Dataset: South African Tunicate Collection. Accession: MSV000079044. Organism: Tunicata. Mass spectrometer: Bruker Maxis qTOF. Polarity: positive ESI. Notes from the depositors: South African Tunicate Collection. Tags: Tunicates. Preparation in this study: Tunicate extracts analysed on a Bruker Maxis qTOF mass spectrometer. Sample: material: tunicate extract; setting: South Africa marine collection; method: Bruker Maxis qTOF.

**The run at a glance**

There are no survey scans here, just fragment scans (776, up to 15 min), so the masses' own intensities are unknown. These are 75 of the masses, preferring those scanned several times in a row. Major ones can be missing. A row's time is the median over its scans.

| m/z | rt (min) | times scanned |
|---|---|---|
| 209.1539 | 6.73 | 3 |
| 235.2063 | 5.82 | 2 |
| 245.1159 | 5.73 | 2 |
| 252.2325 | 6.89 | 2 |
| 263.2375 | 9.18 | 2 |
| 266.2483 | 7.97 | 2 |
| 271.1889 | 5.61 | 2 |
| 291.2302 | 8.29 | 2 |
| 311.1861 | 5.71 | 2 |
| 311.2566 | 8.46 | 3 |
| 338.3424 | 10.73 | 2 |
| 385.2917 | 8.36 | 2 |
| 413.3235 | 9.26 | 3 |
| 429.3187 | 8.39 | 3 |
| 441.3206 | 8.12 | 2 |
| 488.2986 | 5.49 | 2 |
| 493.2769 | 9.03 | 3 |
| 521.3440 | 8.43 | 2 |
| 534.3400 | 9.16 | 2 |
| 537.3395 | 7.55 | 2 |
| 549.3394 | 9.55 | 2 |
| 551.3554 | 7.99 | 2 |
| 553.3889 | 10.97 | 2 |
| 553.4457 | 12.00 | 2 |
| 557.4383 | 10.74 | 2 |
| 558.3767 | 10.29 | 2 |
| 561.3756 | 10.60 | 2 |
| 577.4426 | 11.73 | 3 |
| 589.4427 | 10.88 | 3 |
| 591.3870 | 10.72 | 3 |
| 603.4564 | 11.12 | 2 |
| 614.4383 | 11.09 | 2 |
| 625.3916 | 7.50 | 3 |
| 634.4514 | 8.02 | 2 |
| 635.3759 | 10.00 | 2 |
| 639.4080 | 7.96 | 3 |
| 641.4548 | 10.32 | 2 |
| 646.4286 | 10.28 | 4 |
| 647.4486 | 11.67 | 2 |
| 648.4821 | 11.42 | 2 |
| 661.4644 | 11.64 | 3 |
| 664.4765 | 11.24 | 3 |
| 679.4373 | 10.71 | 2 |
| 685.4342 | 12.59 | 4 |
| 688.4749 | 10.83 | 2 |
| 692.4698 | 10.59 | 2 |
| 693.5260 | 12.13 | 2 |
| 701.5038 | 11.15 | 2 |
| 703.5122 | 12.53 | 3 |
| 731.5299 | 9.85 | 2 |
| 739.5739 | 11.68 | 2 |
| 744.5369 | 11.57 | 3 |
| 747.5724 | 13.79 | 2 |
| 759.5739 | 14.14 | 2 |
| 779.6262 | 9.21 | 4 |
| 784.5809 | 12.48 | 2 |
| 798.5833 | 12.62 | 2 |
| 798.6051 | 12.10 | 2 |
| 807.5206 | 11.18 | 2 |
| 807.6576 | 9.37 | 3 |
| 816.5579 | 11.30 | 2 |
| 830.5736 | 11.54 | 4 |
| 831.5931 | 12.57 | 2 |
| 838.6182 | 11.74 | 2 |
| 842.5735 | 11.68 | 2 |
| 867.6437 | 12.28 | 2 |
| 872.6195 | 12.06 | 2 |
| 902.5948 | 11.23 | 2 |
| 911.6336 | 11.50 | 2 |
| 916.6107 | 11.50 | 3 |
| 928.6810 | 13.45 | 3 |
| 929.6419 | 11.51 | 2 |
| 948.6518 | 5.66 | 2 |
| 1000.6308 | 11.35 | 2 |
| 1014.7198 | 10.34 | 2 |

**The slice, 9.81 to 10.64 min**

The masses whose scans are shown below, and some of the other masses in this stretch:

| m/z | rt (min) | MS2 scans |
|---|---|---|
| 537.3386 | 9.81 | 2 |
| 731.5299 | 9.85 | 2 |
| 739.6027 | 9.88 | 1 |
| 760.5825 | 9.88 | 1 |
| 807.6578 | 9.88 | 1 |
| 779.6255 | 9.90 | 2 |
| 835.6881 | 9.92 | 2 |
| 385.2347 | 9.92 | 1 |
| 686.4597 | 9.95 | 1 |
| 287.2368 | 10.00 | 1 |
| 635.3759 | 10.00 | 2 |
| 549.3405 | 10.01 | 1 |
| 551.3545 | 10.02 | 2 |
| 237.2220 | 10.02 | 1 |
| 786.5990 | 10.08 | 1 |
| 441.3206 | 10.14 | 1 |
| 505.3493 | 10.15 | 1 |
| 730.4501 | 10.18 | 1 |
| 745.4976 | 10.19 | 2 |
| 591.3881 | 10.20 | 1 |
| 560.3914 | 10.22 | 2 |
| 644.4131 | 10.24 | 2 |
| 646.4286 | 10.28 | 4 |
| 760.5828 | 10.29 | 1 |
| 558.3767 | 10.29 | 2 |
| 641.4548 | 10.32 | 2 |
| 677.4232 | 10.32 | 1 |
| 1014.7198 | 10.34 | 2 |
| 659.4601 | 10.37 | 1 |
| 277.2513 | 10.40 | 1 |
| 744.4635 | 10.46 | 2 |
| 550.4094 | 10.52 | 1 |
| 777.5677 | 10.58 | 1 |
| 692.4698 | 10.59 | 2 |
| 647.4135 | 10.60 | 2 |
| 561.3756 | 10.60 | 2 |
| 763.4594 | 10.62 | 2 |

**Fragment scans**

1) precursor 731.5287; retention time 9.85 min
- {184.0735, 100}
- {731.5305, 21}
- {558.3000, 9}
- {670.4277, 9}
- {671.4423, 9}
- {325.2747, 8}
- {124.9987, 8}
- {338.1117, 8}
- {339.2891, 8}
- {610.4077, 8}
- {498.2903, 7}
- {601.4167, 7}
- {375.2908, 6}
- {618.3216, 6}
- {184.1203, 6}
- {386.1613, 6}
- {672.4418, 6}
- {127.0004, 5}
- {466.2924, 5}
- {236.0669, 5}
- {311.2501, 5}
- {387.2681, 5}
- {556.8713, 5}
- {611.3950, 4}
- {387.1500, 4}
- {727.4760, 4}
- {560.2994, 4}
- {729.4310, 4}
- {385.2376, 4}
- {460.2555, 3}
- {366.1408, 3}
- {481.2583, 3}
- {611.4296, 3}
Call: Best ion formula, uncertain: C39H76N2O8P+.
Annotated peaks: 124.9987 C4HN2O3+; 184.0735 C5H15NO4P+; 236.0669 C8H15NO5P+; 339.2891 C21H39O3+; 466.2924 C22H45NO7P+; 731.5305 C39H76N2O8P+ precursor

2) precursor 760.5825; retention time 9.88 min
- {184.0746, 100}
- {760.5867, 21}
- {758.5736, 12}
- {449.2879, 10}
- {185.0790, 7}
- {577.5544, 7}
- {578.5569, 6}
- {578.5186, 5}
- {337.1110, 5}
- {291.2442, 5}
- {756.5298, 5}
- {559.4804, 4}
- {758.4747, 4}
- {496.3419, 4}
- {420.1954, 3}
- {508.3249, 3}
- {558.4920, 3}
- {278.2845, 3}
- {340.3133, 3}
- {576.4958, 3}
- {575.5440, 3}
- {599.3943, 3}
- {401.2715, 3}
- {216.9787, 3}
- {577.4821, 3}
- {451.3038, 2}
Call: Level 3: PC 34:1 | C42H82NO8P | [M+H]+.
Annotated peaks: 577.5544 C38H73O3+; 578.5186 C36H68NO4+; 760.5867 C42H83NO8P+ precursor

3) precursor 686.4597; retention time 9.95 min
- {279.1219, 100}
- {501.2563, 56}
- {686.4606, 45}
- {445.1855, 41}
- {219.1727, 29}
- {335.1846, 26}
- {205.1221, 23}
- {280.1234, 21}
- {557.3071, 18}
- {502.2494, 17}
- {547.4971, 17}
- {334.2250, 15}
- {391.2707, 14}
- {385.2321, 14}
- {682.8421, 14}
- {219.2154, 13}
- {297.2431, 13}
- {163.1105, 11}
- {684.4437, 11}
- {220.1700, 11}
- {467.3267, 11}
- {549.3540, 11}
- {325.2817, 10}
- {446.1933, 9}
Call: Best ion formula, uncertain: C40H64NO8+. Confidence 0.61.
Annotated peaks: 205.1221 C13H17O2+; 220.1700 C14H22NO+; 279.1219 C15H19O5+; 297.2431 C18H33O3+; 334.2250 C16H32NO6+; 335.1846 C19H27O5+; 391.2707 C20H39O7+; 445.1855 C24H29O8+; 686.4606 C40H64NO8+ precursor
Structure candidates for C40H60O8 [M+NH4]+, most likely first: CC(C)(C)c1cc(CCC(=O)OCC2(COC(=O)CCc3cc(C(C)(C)C)c(O)c(C(C)(C)C)c3)COCOC2)cc(C(C)(C)C)c1O (in silico) 20%; none of these 80%

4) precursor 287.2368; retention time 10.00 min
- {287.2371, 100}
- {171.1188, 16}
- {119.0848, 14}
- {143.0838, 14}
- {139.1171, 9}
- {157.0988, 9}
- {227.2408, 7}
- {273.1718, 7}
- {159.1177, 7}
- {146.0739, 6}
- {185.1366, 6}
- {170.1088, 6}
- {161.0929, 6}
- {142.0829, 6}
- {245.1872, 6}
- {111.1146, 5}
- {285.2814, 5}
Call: Ion formula C20H31O+; adduct and structure open.

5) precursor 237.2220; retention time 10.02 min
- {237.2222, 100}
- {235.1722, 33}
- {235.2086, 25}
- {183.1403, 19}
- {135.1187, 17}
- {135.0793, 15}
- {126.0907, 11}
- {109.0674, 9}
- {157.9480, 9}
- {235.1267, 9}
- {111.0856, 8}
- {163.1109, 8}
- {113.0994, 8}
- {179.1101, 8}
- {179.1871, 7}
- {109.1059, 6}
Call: Best ion formula, uncertain: C16H29O+. This scan alone may not settle the call.

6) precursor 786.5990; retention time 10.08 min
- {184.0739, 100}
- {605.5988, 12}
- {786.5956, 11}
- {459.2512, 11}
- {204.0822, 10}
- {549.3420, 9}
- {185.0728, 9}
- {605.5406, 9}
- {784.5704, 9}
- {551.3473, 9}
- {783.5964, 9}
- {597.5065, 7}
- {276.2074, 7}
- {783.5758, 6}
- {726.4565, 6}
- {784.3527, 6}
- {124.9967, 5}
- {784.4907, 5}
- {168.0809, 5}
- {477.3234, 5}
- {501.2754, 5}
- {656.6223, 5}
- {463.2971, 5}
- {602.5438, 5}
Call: PC 36:2, C44H84NO8P, [M+H]+; phosphatidylcholine by its class-specific fragments.
Annotated peaks: 168.0809 C12H10N+; 184.0739 C5H15NO4P+; 204.0822 C15H10N+; 459.2512 C23H40O7P+; 656.6223 C40H82NO5+; 786.5956 C44H85NO8P+ precursor

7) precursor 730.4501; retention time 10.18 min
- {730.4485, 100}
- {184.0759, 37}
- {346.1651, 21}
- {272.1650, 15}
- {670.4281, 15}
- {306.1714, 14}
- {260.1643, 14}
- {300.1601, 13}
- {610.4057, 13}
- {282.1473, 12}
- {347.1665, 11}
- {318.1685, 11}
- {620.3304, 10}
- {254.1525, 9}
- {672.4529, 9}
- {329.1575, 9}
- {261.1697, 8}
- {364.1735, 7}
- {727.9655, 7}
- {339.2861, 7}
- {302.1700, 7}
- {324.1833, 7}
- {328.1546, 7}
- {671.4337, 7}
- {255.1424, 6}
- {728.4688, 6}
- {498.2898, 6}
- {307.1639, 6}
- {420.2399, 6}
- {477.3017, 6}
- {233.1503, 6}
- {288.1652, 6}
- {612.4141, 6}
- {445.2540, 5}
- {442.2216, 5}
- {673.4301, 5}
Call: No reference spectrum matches. Tentative formulas, best first: C39H65NNaO10+, score 0.08. Neutral losses: C2H4O2 to 670.4281.

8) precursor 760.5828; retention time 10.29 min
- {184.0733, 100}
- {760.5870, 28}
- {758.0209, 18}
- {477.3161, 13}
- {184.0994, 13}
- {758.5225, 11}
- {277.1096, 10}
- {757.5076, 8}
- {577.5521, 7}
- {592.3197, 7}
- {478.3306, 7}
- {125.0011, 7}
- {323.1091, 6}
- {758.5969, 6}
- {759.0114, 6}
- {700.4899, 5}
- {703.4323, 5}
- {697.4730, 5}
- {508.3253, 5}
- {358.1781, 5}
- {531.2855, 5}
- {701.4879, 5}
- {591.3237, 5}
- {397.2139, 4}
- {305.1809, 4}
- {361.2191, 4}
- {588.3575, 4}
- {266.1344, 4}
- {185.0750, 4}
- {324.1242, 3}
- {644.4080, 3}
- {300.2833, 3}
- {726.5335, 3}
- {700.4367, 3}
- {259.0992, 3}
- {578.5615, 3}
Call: Fragments are those of a phosphatidylcholine. Mass fits PC 34:1, C42H82NO8P, as [M+H]+.
Annotated peaks: 125.0011 C2H6O4P+; 184.0733 C5H15NO4P+; 478.3306 C24H49NO6P+; 760.5870 C42H83NO8P+ precursor

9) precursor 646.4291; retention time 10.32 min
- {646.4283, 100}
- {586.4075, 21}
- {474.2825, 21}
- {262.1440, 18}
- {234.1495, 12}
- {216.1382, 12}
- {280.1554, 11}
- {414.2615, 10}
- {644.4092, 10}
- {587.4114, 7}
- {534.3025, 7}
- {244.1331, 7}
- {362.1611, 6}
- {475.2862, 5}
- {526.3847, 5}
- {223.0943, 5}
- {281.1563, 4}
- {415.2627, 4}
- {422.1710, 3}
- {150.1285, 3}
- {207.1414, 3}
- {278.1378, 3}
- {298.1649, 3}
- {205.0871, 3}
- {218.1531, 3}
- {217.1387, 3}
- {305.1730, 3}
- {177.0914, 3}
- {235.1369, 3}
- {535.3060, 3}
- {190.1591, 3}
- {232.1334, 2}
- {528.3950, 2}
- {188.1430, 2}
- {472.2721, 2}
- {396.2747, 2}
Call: Likely formula C35H61NO8 ([M+Na]+, ion C35H61NNaO8+). Confidence 0.72.
Annotated peaks: 150.1285 C10H16N+; 177.0914 C11H13O2+; 188.1430 C13H18N+; 190.1591 C13H20N+; 205.0871 C12H13O3+; 216.1382 C14H18NO+; 223.0943 C10H16NaO4+; 232.1334 C14H18NO2+; 234.1495 C14H20NO2+; 280.1554 C15H22NO4+; 362.1611 C17H25NNaO6+; 414.2615 C23H37NNaO4+; 474.2825 C25H41NNaO6+; 534.3025 C27H45NNaO8+; 586.4075 C33H57NNaO6+ (C2H4O2 lost); 646.4283 C35H61NNaO8+ precursor

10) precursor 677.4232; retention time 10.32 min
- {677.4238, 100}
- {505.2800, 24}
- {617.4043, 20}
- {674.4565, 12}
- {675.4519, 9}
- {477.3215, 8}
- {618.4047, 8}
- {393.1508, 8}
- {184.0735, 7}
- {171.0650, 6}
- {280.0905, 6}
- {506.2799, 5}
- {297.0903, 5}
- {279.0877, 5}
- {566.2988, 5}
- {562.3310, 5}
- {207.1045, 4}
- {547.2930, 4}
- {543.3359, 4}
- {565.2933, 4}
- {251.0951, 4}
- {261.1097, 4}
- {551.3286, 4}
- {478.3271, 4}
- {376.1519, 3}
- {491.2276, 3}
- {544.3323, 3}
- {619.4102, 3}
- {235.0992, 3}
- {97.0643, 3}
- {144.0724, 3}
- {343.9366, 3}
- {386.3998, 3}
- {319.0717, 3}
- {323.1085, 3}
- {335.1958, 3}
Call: Best ion formula, uncertain: C36H62NaO10+. Confidence 0.60. Likely class: Steroids and steroid derivatives.
Annotated peaks: 97.0643 C6H9O+; 171.0650 C8H11O4+; 261.1097 C13H18NaO4+; 279.0877 C14H15O6+; 393.1508 C18H26NaO8+; 491.2276 C24H36NaO9+; 505.2800 C26H42NaO8+; 547.2930 C28H44NaO9+; 617.4043 C34H58NaO8+ (C2H4O2 lost); 677.4238 C36H62NaO10+ precursor

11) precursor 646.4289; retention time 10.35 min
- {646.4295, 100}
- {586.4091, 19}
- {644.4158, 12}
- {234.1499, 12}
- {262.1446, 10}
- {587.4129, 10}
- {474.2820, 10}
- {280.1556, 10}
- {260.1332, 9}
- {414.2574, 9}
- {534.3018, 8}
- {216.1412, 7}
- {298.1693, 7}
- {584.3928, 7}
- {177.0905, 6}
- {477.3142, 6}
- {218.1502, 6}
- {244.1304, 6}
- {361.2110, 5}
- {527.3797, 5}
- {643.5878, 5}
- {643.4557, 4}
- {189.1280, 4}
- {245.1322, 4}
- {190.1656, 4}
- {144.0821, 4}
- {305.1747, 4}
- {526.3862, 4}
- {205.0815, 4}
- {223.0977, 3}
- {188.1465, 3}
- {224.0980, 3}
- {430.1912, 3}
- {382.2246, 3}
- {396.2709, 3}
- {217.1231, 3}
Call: Likely formula C35H61NO8 ([M+Na]+, ion C35H61NNaO8+). This scan alone may not settle the call. Confidence 0.71.
Annotated peaks: 144.0821 C10H10N+; 177.0905 C11H13O2+; 189.1280 C13H17O+; 217.1231 C14H17O2+; 218.1502 C12H21NNaO+; 223.0977 C12H15O4+; 234.1499 C14H20NO2+; 244.1304 C13H19NNaO2+; 262.1446 C15H20NO3+; 280.1556 C15H22NO4+; 382.2246 C20H32NO6+; 396.2709 C20H39NNaO5+; 474.2820 C25H41NNaO6+; 534.3018 C27H45NNaO8+; 586.4091 C33H57NNaO6+ (C2H4O2 lost); 646.4295 C35H61NNaO8+ precursor

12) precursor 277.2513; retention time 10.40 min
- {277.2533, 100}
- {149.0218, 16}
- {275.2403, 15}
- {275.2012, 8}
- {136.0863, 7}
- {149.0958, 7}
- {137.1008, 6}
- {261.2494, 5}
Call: Best ion formula, uncertain: C17H34NaO+. This ion alone may not settle the call.

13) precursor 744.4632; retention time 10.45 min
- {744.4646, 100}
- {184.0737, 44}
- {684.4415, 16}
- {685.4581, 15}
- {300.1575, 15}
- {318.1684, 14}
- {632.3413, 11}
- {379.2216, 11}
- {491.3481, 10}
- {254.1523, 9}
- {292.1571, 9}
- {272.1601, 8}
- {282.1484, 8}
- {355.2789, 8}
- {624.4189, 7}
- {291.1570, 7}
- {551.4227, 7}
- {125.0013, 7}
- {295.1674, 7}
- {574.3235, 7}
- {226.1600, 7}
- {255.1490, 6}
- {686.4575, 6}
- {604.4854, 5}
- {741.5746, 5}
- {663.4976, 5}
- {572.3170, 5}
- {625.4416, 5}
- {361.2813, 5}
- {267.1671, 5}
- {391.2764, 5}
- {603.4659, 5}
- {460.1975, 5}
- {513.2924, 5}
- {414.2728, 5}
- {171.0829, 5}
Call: phosphatidylcholine; PC 34:9; C42H66NO8P; [M+H]+.
Annotated peaks: 125.0013 C2H6O4P+; 184.0737 C5H15NO4P+; 226.1600 C16H20N+; 292.1571 C16H22NO4+; 572.3170 C32H47NO6P+; 624.4189 C38H59NO4P+; 625.4416 C39H62O4P+; 684.4415 C40H63NO6P+ (C2H4O2 lost); 685.4581 C41H66O6P+ (CHNO2 lost); 686.4575 C40H65NO6P+ (C2H2O2 lost); 744.4646 C42H67NO8P+ precursor

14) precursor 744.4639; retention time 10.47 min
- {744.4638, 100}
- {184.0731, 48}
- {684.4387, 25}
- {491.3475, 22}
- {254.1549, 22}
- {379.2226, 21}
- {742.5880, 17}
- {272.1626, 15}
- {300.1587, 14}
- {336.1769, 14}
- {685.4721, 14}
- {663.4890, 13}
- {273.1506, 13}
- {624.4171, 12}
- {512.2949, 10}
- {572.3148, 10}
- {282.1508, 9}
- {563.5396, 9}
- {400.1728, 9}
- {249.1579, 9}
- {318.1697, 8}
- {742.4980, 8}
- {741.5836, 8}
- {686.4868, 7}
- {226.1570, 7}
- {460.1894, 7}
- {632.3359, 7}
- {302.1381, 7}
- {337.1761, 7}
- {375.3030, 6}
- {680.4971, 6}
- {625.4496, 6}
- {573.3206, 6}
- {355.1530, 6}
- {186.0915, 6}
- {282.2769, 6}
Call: Fragments are those of a phosphatidylcholine. Mass fits PC 34:9, C42H66NO8P, as [M+H]+.
Annotated peaks: 184.0731 C5H15NO4P+; 186.0915 C12H12NO+; 226.1570 C9H25NO3P+; 254.1549 C17H20NO+; 272.1626 C10H27NO5P+; 273.1506 C17H21O3+; 282.1508 C18H20NO2+; 336.1769 C25H22N+; 337.1761 C15H30O6P+; 379.2226 C18H36O6P+; 400.1728 C29H22NO+; 460.1894 C24H31NO6P+; 512.2949 C30H43NO4P+; 572.3148 C32H47NO6P+; 624.4171 C38H59NO4P+; 632.3359 C34H51NO8P+; 684.4387 C40H63NO6P+ (C2H4O2 lost); 744.4638 C42H67NO8P+ precursor

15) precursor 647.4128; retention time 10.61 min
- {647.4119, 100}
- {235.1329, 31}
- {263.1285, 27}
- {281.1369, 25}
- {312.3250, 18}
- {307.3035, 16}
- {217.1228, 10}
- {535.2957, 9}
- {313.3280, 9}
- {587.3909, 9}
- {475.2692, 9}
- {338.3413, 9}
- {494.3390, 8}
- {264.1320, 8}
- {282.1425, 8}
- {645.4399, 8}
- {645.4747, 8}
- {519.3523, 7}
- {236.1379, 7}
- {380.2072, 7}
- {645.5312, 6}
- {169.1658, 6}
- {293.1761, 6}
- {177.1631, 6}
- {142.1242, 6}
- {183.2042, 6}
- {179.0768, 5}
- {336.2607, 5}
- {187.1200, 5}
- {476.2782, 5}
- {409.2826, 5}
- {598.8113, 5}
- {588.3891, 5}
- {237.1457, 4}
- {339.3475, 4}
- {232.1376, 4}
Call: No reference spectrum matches. No formula scored well. Neutral losses: C2H4O2 to 587.3909. By mass alone: 142.1242 C8H16NO+.

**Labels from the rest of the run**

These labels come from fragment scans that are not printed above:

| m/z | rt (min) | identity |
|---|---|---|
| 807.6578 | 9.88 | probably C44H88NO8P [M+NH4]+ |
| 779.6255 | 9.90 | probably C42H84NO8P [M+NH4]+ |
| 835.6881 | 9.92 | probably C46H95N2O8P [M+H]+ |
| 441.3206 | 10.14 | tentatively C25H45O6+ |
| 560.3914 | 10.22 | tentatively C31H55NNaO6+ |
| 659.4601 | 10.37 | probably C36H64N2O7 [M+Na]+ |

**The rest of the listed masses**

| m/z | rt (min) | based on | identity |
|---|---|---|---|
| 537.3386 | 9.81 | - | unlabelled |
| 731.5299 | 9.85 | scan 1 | tentatively C39H76N2O8P+ |
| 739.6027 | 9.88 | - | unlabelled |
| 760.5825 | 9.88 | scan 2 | PC 34:1, C42H82NO8P [M+H]+ |
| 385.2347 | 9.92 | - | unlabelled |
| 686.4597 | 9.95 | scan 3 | tentatively C40H64NO8+ |
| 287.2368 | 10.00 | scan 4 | probably C20H31O+ |
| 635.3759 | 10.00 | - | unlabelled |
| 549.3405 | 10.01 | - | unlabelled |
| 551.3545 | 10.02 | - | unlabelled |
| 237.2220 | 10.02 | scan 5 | tentatively C16H29O+ |
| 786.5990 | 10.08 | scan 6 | PC 36:2, C44H84NO8P [M+H]+ |
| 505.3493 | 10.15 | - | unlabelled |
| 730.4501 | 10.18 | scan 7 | unlabelled |
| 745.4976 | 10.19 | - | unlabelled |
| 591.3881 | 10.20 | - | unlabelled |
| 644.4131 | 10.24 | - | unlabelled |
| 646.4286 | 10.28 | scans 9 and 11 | probably C35H61NO8 [M+Na]+ |
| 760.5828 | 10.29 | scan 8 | PC 34:1, C42H82NO8P [M+H]+ |
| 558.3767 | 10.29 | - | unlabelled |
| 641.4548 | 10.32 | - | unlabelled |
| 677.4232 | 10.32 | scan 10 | tentatively C36H62NaO10+ |
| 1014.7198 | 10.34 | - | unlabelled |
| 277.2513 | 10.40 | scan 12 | tentatively C17H34NaO+ |
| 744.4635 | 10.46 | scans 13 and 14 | PC 34:9, C42H66NO8P [M+H]+ |
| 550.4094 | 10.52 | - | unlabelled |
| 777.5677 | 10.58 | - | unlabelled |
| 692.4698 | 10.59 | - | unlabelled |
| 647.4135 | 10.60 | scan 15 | unlabelled |
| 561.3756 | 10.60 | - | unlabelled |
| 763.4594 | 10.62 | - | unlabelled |